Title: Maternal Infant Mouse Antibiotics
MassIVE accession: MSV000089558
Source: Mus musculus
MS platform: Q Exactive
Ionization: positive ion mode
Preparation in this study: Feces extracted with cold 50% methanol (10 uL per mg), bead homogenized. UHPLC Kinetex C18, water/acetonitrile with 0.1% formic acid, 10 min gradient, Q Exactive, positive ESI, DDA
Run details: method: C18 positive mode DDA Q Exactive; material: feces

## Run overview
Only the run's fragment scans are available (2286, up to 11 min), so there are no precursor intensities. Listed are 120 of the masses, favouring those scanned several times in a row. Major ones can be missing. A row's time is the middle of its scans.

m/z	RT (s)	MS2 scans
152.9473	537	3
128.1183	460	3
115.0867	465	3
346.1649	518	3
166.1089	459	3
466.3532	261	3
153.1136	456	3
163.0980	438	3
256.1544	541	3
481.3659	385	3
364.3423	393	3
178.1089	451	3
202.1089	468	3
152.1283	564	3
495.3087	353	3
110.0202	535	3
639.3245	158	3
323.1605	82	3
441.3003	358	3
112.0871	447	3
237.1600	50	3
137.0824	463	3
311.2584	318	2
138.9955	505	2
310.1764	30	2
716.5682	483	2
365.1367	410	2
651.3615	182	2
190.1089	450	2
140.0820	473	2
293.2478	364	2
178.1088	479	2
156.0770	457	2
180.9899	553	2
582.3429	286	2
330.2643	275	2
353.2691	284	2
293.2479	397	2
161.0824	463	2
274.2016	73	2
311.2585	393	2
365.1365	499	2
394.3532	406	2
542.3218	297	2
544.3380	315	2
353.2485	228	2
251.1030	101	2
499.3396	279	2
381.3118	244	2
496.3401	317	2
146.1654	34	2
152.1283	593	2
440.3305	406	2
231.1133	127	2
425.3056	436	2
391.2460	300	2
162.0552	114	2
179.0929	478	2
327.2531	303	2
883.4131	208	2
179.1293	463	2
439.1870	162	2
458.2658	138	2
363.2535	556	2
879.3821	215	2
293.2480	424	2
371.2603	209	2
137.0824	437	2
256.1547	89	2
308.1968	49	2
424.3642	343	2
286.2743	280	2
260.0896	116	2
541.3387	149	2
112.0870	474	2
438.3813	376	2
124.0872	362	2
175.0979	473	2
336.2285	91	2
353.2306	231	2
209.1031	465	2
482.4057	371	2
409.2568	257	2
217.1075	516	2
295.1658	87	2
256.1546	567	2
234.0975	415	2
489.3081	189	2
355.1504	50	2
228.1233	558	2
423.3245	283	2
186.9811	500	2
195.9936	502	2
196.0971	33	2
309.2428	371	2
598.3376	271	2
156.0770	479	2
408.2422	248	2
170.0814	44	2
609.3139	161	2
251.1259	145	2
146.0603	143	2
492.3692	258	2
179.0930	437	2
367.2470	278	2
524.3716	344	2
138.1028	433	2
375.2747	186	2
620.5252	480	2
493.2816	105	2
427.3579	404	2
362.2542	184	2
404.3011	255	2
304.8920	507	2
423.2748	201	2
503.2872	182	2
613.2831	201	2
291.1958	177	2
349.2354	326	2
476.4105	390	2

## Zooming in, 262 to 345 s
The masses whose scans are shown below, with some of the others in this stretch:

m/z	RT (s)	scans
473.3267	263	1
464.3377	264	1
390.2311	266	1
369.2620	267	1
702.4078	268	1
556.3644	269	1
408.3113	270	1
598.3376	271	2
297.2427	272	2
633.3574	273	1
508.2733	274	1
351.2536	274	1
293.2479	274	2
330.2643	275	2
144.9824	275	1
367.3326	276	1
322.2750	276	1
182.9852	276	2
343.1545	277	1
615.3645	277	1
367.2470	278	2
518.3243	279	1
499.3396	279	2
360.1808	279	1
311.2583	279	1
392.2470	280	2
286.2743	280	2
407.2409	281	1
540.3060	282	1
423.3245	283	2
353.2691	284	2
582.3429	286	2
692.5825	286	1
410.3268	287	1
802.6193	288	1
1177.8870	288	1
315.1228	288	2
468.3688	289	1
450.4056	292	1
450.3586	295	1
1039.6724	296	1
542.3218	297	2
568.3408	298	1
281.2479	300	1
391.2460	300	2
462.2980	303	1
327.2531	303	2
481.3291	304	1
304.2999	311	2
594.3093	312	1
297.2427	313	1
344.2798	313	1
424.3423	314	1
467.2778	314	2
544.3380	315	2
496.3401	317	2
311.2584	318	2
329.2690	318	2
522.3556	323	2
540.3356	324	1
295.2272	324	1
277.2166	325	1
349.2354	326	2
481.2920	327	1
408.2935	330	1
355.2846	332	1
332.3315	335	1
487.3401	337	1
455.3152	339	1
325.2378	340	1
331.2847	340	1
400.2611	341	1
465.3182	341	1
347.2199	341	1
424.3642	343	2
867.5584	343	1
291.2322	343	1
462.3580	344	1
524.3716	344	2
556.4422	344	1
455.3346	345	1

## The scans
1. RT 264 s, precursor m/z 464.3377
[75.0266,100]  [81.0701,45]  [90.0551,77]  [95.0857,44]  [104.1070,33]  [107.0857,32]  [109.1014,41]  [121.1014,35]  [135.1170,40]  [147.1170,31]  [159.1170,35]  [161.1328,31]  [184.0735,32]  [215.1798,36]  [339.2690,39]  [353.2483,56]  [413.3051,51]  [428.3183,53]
Small ions: 161.1328 C12H17+, 159.1170 C12H15+, 147.1170 C11H15+, 135.1170 C10H15+, 109.1014 C8H13+, 107.0857 C8H11+, 104.1070 C5H14NO+, 95.0857 C7H11+, 90.0551 C3H8NO2+, 81.0701 C6H9+. Often a marker: 104.1070 (choline); isomers are possible.

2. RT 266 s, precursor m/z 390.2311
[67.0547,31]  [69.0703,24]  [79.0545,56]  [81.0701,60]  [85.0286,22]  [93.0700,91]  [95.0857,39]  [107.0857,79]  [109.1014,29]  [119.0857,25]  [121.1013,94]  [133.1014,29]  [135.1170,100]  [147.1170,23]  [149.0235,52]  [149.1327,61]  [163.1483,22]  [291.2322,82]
Tentative composition C19H36NO5S+. This ion alone may not settle the call.
Peak assignments:
- 291.2322 C19H31O2+
- 163.1483 C12H19+
- 149.1327 C11H17+
- 149.0235 C8H5O3+
- 147.1170 C11H15+
- 135.1170 C10H15+
- 133.1014 C10H13+
- 119.0857 C9H11+
- 109.1014 C8H13+
- 107.0857 C8H11+
- 95.0857 C7H11+
- 93.0700 C7H9+
- 85.0286 C4H5O2+
- 81.0701 C6H9+
- 79.0545 C6H7+
- 69.0703 C5H9+
- 67.0547 C5H7+

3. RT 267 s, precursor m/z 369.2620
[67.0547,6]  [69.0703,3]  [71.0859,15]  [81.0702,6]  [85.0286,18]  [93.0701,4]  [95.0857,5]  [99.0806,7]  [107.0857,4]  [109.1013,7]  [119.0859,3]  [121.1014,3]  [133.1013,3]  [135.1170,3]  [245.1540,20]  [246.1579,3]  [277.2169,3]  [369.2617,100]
Tentative composition C19H38NaO5+. This scan alone may not settle the call.
Peak assignments:
- 369.2617 precursor
- 277.2169 C18H29O2+
- 135.1170 C10H15+
- 133.1013 C10H13+
- 119.0859 C9H11+
- 109.1013 C8H13+
- 107.0857 C8H11+
- 99.0806 C6H11O+
- 95.0857 C7H11+
- 93.0701 C7H9+
- 85.0286 C4H5O2+
- 81.0702 C6H9+
- 71.0859 C5H11+
- 69.0703 C5H9+
- 67.0547 C5H7+

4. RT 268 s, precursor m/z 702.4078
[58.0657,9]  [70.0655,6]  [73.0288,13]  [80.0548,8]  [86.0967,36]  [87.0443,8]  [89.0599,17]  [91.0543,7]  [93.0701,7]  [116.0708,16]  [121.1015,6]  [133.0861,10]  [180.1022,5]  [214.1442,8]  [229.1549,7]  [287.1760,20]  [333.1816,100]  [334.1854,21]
Tentative composition C36H56N5O9+. This scan alone may not settle the call.
Peak assignments:
- 333.1816 C18H25N2O4+
- 287.1760 C17H23N2O2+
- 229.1549 C11H21N2O3+
- 214.1442 C11H20NO3+
- 180.1022 C10H14NO2+
- 116.0708 C5H10NO2+
- 93.0701 C7H9+
- 91.0543 C7H7+
- 87.0443 C4H7O2+
- 86.0967 C5H12N+
- 73.0288 C3H5O2+
- 70.0655 C4H8N+
- 58.0657 C3H8N+

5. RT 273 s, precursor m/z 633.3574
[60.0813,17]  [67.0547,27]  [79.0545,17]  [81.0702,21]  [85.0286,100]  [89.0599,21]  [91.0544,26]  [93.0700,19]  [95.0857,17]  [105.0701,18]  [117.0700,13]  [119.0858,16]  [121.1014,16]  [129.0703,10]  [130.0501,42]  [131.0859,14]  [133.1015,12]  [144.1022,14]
Small ions: 144.1022 C7H14NO2+, 133.1015 C10H13+, 131.0859 C10H11+, 130.0501 C5H8NO3+, 129.0703 C10H9+, 119.0858 C9H11+, 117.0700 C9H9+, 105.0701 C8H9+, 95.0857 C7H11+, 93.0700 C7H9+, 91.0544 C7H7+, 89.0599 C4H9O2+, 85.0286 C4H5O2+, 81.0702 C6H9+, 79.0545 C6H7+, 67.0547 C5H7+, 60.0813 C3H10N+. Often a marker: 91.0544 (benzyl or tropylium), 89.0599 (polyethylene glycol unit), 85.0286 (the acylcarnitine marker); isomers are possible. Tentative formulas, best first: C34H53N2O7S+, score 0.44.

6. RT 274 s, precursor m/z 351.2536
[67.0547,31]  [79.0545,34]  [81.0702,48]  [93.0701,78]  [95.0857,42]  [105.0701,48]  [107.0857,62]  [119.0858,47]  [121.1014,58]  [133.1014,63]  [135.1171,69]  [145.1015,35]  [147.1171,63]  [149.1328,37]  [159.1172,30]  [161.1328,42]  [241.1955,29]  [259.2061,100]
C21H35O4+; most likely C21H34O4 as [M+H]+. No structure assigned.
Peak assignments:
- 259.2061 C18H27O+
- 241.1955 C18H25+
- 161.1328 C12H17+
- 159.1172 C12H15+
- 149.1328 C11H17+
- 147.1171 C11H15+
- 145.1015 C11H13+
- 135.1171 C10H15+
- 133.1014 C10H13+
- 119.0858 C9H11+
- 107.0857 C8H11+
- 105.0701 C8H9+
- 95.0857 C7H11+
- 93.0701 C7H9+
- 81.0702 C6H9+
- 79.0545 C6H7+
- 67.0547 C5H7+

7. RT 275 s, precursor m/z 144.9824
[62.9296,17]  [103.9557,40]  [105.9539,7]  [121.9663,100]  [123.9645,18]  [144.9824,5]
Likely inorganic or metal-containing ion.

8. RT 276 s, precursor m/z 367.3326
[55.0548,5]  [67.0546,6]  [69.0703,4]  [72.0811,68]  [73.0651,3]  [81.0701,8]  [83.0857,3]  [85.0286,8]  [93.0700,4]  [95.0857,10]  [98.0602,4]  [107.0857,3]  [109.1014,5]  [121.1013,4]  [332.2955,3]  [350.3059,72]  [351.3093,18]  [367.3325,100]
Tentatively the lipid FA 18:2;O amide of putrescine (C22H42N2O2, [M+H]+).
Peak assignments:
- 367.3325 precursor
- 350.3059 C22H40NO2+
- 332.2955 C22H38NO+
- 109.1014 C8H13+
- 107.0857 C8H11+
- 98.0602 C5H8NO+
- 95.0857 C7H11+
- 93.0700 C7H9+
- 85.0286 C4H5O2+
- 83.0857 C6H11+
- 81.0701 C6H9+
- 73.0651 C4H9O+
- 72.0811 C4H10N+
- 69.0703 C5H9+
- 67.0546 C5H7+
- 55.0548 C4H7+

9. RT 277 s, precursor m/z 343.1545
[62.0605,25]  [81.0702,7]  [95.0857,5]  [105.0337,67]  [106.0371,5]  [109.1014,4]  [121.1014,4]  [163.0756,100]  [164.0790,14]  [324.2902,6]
[M+H]+ of C20H22O5; best candidate, uncertain: Di(propylene glycol) dibenzoate, CC(COCC(C)OC(=O)c1ccccc1)OC(=O)c1ccccc1.
Structure candidates for C20H22O5 [M+H]+, most likely first:
- Di(propylene glycol) dibenzoate, CC(COCC(C)OC(=O)c1ccccc1)OC(=O)c1ccccc1 0.58
- 2-(2-benzoyloxypropoxy)propyl benzoate, CC(COC(=O)c1ccccc1)OCC(C)OC(=O)c1ccccc1 0.11
- 3-(3-benzoyloxypropoxy)propyl benzoate, O=C(OCCCOCCCOC(=O)c1ccccc1)c1ccccc1 0.10
- 2-(1-benzoyloxypropan-2-yloxy)propyl benzoate, CC(COC(=O)c1ccccc1)OC(C)COC(=O)c1ccccc1 0.09
- something else 0.12
Peak assignments:
- 163.0756 C10H11O2+
- 109.1014 C8H13+
- 105.0337 C7H5O+
- 95.0857 C7H11+
- 81.0702 C6H9+

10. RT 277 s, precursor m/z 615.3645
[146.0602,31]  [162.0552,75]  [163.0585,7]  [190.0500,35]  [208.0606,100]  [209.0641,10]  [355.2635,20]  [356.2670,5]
Tentative composition C34H51N2O8+.
Peak assignments:
- 355.2635 C24H35O2+
- 208.0606 C10H10NO4+
- 190.0500 C10H8NO3+
- 162.0552 C9H8NO2+
- 146.0602 C9H8NO+

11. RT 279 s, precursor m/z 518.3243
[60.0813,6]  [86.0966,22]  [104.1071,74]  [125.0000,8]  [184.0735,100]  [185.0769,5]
lysophosphatidylcholine; LPC 18:3; C26H48NO7P; [M+H]+.
Peak assignments:
- 184.0735 C5H15NO4P+
- 125.0000 C2H6O4P+
- 104.1071 C5H14NO+
- 86.0966 C5H12N+
- 60.0813 C3H10N+

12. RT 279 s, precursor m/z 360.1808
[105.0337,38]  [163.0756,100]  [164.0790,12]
[M+NH4]+ of C20H22O5; best candidate, uncertain: Di(propylene glycol) dibenzoate, CC(COCC(C)OC(=O)c1ccccc1)OC(=O)c1ccccc1. Likely class: Benzene and substituted derivatives.
Structure candidates for C20H22O5 [M+NH4]+, most likely first:
- Di(propylene glycol) dibenzoate, CC(COCC(C)OC(=O)c1ccccc1)OC(=O)c1ccccc1 0.62
- 2-(2-benzoyloxypropoxy)propyl benzoate, CC(COC(=O)c1ccccc1)OCC(C)OC(=O)c1ccccc1 0.14
- 2-(1-benzoyloxypropan-2-yloxy)propyl benzoate, CC(COC(=O)c1ccccc1)OC(C)COC(=O)c1ccccc1 0.06
- 3-(3-benzoyloxypropoxy)propyl benzoate, O=C(OCCCOCCCOC(=O)c1ccccc1)c1ccccc1 0.04
- something else 0.14
Peak assignments:
- 163.0756 C10H11O2+
- 105.0337 C7H5O+

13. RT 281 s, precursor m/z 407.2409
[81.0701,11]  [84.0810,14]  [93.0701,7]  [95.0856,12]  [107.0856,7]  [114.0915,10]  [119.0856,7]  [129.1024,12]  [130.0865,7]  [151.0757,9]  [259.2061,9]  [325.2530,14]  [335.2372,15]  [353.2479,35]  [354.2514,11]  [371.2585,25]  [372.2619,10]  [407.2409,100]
Small ions: 151.0757 C9H11O2+, 130.0865 C6H12NO2+, 129.1024 C6H13N2O+, 119.0856 C9H11+, 114.0915 C6H12NO+, 107.0856 C8H11+, 95.0856 C7H11+, 93.0701 C7H9+, 84.0810 C5H10N+, 81.0701 C6H9+. Often a marker: 84.0810 (lysine or pipecolate immonium); isomers are possible.

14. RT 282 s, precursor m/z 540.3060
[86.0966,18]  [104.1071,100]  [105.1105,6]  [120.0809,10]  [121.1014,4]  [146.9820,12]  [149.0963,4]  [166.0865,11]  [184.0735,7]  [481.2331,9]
Comes out with scan 11, and together they fit one molecule, C26H48NO7P, as [M+H]+ there and [M+Na]+ here. Tentatively the lipid LPC 18:3 (C26H48NO7P, [M+Na]+).
Peak assignments:
- 481.2331 C23H39NaO7P+
- 166.0865 C9H12NO2+
- 149.0963 C10H13O+
- 146.9820 C2H5NaO4P+
- 120.0809 C8H10N+
- 104.1071 C5H14NO+
- 86.0966 C5H12N+

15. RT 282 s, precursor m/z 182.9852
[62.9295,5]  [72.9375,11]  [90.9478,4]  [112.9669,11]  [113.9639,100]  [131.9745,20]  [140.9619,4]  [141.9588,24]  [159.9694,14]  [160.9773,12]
Likely inorganic or metal-containing ion.

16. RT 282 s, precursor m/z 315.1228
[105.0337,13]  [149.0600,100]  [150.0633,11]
Likely Diethylene glycol dibenzoate, O=C(OCCOCCOC(=O)c1ccccc1)c1ccccc1 (C18H18O5, [M+H]+).
Structure candidates for C18H18O5 [M+H]+, most likely first:
- Diethylene glycol dibenzoate, O=C(OCCOCCOC(=O)c1ccccc1)c1ccccc1 0.84
- something else 0.16
Peak assignments:
- 149.0600 C9H9O2+
- 105.0337 C7H5O+ benzoyl

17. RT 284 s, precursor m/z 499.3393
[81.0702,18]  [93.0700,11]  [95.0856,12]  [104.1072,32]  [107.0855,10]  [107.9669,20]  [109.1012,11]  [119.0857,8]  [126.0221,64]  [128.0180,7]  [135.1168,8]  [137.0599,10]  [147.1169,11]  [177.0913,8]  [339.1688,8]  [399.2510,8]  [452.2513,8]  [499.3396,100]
Small ions: 147.1169 C11H15+, 137.0599 C8H9O2+, 135.1168 C10H15+, 119.0857 C9H11+, 109.1012 C8H13+, 107.0855 C8H11+, 104.1072 C5H14NO+, 95.0856 C7H11+, 93.0700 C7H9+, 81.0702 C6H9+. Often a marker: 104.1072 (choline); isomers are possible.

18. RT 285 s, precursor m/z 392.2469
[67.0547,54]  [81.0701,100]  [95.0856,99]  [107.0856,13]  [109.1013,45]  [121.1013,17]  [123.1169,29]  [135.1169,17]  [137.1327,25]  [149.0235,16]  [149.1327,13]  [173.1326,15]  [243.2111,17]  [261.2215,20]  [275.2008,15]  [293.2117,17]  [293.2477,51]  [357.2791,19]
C19H38NO5S+; most likely C19H34O5S as [M+NH4]+. No structure assigned.
Peak assignments:
- 293.2477 C19H33O2+
- 293.2117 C18H29O3+
- 275.2008 C18H27O2+
- 261.2215 C18H29O+
- 243.2111 C18H27+
- 173.1326 C13H17+
- 149.1327 C11H17+
- 149.0235 C8H5O3+
- 137.1327 C10H17+
- 135.1169 C10H15+
- 123.1169 C9H15+
- 109.1013 C8H13+
- 107.0856 C8H11+
- 95.0856 C7H11+
- 81.0701 C6H9+
- 67.0547 C5H7+

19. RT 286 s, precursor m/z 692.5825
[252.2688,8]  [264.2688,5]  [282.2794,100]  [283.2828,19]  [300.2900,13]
Tentative composition C42H78NO6+. This scan alone may not settle the call.
Peak assignments:
- 300.2900 C18H38NO2+
- 282.2794 C18H36NO+
- 264.2688 C18H34N+
- 252.2688 C17H34N+

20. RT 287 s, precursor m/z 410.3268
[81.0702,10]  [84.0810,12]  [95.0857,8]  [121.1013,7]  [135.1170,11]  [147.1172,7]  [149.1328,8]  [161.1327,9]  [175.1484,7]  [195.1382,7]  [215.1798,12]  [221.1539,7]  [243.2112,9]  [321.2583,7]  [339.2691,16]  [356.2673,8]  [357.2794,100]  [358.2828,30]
[M+NH4]+ of C24H40O4; probably Deoxycholic acid, CC(CCC(=O)O)C1CCC2C3CCC4CC(O)CCC4(C)C3CC(O)C12C or a near isomer. Likely class: Steroids and steroid derivatives.
Structure candidates for C24H40O4 [M+NH4]+, most likely first:
- Deoxycholic acid, CC(CCC(=O)O)C1CCC2C3CCC4CC(O)CCC4(C)C3CC(O)C12C 0.41
- Hyodeoxycholic acid, CC(CCC(=O)O)C1CCC2C3CC(O)C4CC(O)CCC4(C)C3CCC12C 0.08
- ChenoDeoxyCholic acid, CC(CCC(=O)O)C1CCC2C3C(O)CC4CC(O)CCC4(C)C3CCC12C 0.08
- CC(CCC(=O)O)C1CCC2C3CCC4CC(O)CCC4(C)C3C(O)CC12C 0.04
- 11beta,12beta-Dihydroxy-5beta-cholan-24-oic Acid, CC(CCC(=O)O)C1CCC2C3CCC4CCCCC4(C)C3C(O)C(O)C12C 0.04
- something else 0.35
Peak assignments:
- 357.2794 C24H37O2+
- 339.2691 C24H35O+
- 321.2583 C24H33+
- 221.1539 C14H21O2+
- 215.1798 C16H23+
- 195.1382 C12H19O2+
- 175.1484 C13H19+
- 161.1327 C12H17+
- 149.1328 C11H17+
- 147.1172 C11H15+
- 135.1170 C10H15+
- 95.0857 C7H11+
- 81.0702 C6H9+

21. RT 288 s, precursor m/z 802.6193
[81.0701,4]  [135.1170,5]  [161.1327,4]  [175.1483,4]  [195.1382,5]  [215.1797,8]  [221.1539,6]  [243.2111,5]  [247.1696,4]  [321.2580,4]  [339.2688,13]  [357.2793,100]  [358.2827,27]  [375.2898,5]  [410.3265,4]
Appears at about the same time as scan 20, and together they fit one molecule, C24H40O4, as [M+NH4]+ there and [2M+NH4]+ here. Without that clue: [2M+NH4]+ of C24H40O4; a weak lead is ChenoDeoxyCholic acid, CC(CCC(=O)O)C1CCC2C3C(O)CC4CC(O)CCC4(C)C3CCC12C or something close to it. This ion alone may not settle the call.
Peak assignments:
- 410.3265 C24H44NO4+
- 375.2898 C24H39O3+
- 357.2793 C24H37O2+
- 339.2688 C24H35O+
- 321.2580 C24H33+
- 247.1696 C16H23O2+
- 243.2111 C18H27+
- 221.1539 C14H21O2+
- 215.1797 C16H23+
- 195.1382 C12H19O2+
- 175.1483 C13H19+
- 161.1327 C12H17+
- 135.1170 C10H15+
- 81.0701 C6H9+

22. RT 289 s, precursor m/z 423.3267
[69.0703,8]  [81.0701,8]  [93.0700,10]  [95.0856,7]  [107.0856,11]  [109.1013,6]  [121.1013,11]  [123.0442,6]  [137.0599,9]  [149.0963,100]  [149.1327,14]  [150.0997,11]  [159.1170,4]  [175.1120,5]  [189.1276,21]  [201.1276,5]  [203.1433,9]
Ion formula C29H43O2+; adduct and structure open. This scan alone may not settle the call.
Peak assignments:
- 203.1433 C14H19O+
- 201.1276 C14H17O+
- 189.1276 C13H17O+
- 175.1120 C12H15O+
- 159.1170 C12H15+
- 149.1327 C11H17+
- 149.0963 C10H13O+
- 137.0599 C8H9O2+
- 123.0442 C7H7O2+
- 109.1013 C8H13+
- 107.0856 C8H11+
- 95.0856 C7H11+
- 93.0700 C7H9+
- 81.0701 C6H9+
- 69.0703 C5H9+

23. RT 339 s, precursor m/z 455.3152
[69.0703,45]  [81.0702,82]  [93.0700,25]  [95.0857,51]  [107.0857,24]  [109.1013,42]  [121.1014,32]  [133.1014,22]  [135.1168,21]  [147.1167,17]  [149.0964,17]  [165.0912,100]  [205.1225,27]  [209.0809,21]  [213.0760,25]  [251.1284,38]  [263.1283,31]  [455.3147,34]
[M+H]+ of C29H42O4; a weak lead is 13'-carboxy-alpha-tocotrienol, CC(=CCCC(C)=CCCC1(C)CCc2c(C)c(O)c(C)c(C)c2O1)CCC=C(C)C(=O)O or something close to it. Likely class: Prenol lipids.
Structure candidates for C29H42O4 [M+H]+, most likely first:
- 13'-carboxy-alpha-tocotrienol, CC(=CCCC(C)=CCCC1(C)CCc2c(C)c(O)c(C)c(C)c2O1)CCC=C(C)C(=O)O 0.33
- CC(=CCCC1(C)CCc2cc(O)c(C)c(C)c2O1)CCC=C(C)CC(C)C=C(C)C(=O)O 0.07
- something else 0.60
Peak assignments:
- 455.3147 precursor
- 263.1283 C15H19O4+
- 251.1284 C14H19O4+
- 209.0809 C11H13O4+
- 205.1225 C13H17O2+
- 165.0912 C10H13O2+
- 149.0964 C10H13O+
- 147.1167 C11H15+
- 135.1168 C10H15+
- 133.1014 C10H13+
- 109.1013 C8H13+
- 107.0857 C8H11+
- 95.0857 C7H11+
- 93.0700 C7H9+
- 81.0702 C6H9+
- 69.0703 C5H9+

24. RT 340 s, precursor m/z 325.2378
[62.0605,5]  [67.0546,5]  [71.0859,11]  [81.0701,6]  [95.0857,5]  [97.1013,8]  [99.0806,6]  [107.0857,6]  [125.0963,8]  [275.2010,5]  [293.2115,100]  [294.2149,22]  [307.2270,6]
Tentatively the lipid FA 18:3;O2 methyl ester (C19H32O4, [M+H]+).
Peak assignments:
- 307.2270 C19H31O3+
- 293.2115 C18H29O3+
- 275.2010 C18H27O2+
- 125.0963 C8H13O+
- 107.0857 C8H11+
- 99.0806 C6H11O+
- 97.1013 C7H13+
- 95.0857 C7H11+
- 81.0701 C6H9+
- 71.0859 C5H11+
- 67.0546 C5H7+

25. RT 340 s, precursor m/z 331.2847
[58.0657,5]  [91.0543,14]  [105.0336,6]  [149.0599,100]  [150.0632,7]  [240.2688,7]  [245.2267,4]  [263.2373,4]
Tentative composition C19H39O4+.

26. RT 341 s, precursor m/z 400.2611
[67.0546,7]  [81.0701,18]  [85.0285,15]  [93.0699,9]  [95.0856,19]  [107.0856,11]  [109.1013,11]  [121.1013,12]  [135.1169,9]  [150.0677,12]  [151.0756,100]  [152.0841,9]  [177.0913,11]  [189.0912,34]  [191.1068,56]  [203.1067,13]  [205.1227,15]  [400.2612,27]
Tentative formulas, best first: C21H39NO4P+, score 0.67. Under C21H39NO4P+: assigned ions: 135.1169 C10H15+, 109.1013 C8H13+, 107.0856 C8H11+, 95.0856 C7H11+, 93.0699 C7H9+, 81.0701 C6H9+, 67.0546 C5H7+.

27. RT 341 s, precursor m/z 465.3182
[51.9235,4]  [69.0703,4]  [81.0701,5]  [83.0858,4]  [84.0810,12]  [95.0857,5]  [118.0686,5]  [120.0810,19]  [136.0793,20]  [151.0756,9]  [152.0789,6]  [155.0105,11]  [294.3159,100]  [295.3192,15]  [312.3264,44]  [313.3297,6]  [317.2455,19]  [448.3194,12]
Small ions: 151.0756 C9H11O2+, 120.0810 C8H10N+, 84.0810 C5H10N+. Often a marker: 120.0810 (phenylalanine immonium); isomers are possible. Tentative formulas, best first: C22H45N2O8+, score 0.12.

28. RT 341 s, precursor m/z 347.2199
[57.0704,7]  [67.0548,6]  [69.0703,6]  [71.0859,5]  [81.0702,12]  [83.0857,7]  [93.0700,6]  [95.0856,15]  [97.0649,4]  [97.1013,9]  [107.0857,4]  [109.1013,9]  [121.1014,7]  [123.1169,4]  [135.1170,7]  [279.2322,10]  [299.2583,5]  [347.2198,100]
Comes out with scan 24, and together they fit one molecule, C19H32O4, as [M+H]+ there and [M+Na]+ here. The ion is then C19H32NaO4+.
Peak assignments:
- 347.2198 precursor
- 279.2322 C18H31O2+
- 135.1170 C10H15+
- 123.1169 C9H15+
- 109.1013 C8H13+
- 107.0857 C8H11+
- 97.1013 C7H13+
- 97.0649 C6H9O+
- 95.0856 C7H11+
- 93.0700 C7H9+
- 83.0857 C6H11+
- 81.0702 C6H9+
- 71.0859 C5H11+
- 69.0703 C5H9+
- 67.0548 C5H7+
- 57.0704 C4H9+

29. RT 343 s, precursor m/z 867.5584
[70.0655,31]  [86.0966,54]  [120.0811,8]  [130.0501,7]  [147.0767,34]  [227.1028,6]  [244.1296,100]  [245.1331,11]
Small ions: 147.0767 C5H11N2O3+, 130.0501 C5H8NO3+, 120.0811 C8H10N+, 86.0966 C5H12N+, 70.0655 C4H8N+. Often a marker: 86.0966 (leucine or isoleucine immonium), 70.0655 (proline immonium); isomers are possible.

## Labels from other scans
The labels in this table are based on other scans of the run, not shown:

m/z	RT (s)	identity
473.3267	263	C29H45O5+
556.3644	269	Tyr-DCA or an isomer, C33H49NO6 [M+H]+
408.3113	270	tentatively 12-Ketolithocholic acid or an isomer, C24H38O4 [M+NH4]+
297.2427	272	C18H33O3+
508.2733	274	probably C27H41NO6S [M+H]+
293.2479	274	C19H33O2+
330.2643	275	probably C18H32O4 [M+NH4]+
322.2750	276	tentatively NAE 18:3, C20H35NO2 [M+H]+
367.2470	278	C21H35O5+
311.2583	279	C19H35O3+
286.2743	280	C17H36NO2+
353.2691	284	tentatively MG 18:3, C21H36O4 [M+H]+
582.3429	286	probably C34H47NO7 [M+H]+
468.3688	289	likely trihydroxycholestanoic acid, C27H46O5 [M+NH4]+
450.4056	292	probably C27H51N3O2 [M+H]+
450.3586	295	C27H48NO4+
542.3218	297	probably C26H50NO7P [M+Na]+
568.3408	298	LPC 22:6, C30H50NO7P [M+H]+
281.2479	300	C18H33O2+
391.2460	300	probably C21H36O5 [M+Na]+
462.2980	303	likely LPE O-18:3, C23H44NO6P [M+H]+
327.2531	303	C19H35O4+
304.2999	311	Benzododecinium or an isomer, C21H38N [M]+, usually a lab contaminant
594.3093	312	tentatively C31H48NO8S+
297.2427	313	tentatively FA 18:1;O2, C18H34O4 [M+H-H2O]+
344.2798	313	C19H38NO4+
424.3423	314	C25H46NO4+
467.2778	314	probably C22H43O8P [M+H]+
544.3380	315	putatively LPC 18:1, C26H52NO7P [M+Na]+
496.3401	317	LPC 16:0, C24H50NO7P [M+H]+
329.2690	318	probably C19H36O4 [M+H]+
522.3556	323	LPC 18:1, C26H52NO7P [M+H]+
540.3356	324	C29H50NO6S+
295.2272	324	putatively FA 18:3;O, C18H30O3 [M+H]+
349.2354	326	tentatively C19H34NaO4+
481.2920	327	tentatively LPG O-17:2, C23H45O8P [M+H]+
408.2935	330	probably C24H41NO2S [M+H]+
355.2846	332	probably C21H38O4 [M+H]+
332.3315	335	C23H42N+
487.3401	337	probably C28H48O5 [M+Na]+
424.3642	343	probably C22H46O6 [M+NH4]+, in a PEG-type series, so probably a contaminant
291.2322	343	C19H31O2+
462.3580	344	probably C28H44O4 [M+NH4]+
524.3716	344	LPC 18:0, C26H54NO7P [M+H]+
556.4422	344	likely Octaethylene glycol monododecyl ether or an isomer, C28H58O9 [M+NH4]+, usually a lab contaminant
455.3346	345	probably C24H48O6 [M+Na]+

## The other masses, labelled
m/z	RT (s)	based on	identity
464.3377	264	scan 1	unknown
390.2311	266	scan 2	tentatively C19H36NO5S+
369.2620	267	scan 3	tentatively C19H38NaO5+
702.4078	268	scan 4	tentatively C36H56N5O9+
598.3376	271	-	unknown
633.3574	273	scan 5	unknown
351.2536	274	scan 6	probably C21H34O4 [M+H]+
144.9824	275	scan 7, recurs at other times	probably an inorganic or metal-containing ion (perhaps background, or a peak's tail)
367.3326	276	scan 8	tentatively FA 18:2;O amide of putrescine, C22H42N2O2 [M+H]+
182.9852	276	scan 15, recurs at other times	probably an inorganic or metal-containing ion (perhaps background, or a peak's tail)
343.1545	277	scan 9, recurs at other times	tentatively Di(propylene glycol) dibenzoate, C20H22O5 [M+H]+, usually a lab contaminant (perhaps background, or a peak's tail)
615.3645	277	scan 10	tentatively C34H51N2O8+
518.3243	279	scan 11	LPC 18:3, C26H48NO7P [M+H]+
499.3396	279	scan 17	unknown
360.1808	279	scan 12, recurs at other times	tentatively Di(propylene glycol) dibenzoate, C20H22O5 [M+NH4]+, usually a lab contaminant (perhaps background, or a peak's tail)
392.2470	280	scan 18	probably C19H34O5S [M+NH4]+
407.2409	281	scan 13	unknown
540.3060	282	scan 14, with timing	probably [M+Na]+ of the molecule that gives 518.3243 (LPC 18:3)
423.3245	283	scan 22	probably C29H43O2+
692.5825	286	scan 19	tentatively C42H78NO6+
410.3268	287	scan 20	likely Deoxycholic acid or an isomer, C24H40O4 [M+NH4]+
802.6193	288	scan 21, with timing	tentatively ChenoDeoxyCholic acid or an isomer, C24H40O4 [2M+NH4]+, though it may just be [2M+NH4]+ of the molecule that gives 410.3268 (likely Deoxycholic acid or an isomer)
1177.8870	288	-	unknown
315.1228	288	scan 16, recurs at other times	likely Diethylene glycol dibenzoate, C18H18O5 [M+H]+, usually a lab contaminant (perhaps background, or a peak's tail)
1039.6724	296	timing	probably [2M+H]+ of the molecule that gives 542.3218 (C26H50NO7P)
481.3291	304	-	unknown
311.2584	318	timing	probably [M+H-H2O]+ of the molecule that gives 329.2690 (C19H36O4)
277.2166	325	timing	probably [M+H-H2O]+ of the molecule that gives 295.2272 (putatively FA 18:3;O)
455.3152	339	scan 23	tentatively 13'-carboxy-alpha-tocotrienol or an isomer, C29H42O4 [M+H]+
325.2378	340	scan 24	tentatively FA 18:3;O2 methyl ester, C19H32O4 [M+H]+
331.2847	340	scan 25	tentatively C19H39O4+
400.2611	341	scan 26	unknown
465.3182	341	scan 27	unknown
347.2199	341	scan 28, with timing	probably [M+Na]+ of the molecule that gives 325.2378 (tentatively FA 18:3;O2 methyl ester)
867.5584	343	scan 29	unknown

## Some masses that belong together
- At 279 s, 2 masses probably come from one molecule, LPC 18:3 (C26H48NO7P): 518.3243 [M+H]+ and 540.3060 [M+Na]+.
- At 297 s, 2 masses probably come from one molecule, C26H50NO7P: 542.3218 [M+Na]+ and 1039.6724 [2M+H]+.
- At 318 s, 2 masses probably come from one molecule, C19H36O4: 329.2690 [M+H]+ and 311.2584 [M+H-H2O]+.
- At 324 s, 2 masses probably come from one molecule, putatively FA 18:3;O (C18H30O3): 295.2272 [M+H]+ and 277.2166 [M+H-H2O]+.
- At 340 s, 2 masses probably come from one molecule, tentatively FA 18:3;O2 methyl ester (C19H32O4): 325.2378 [M+H]+ and 347.2199 [M+Na]+.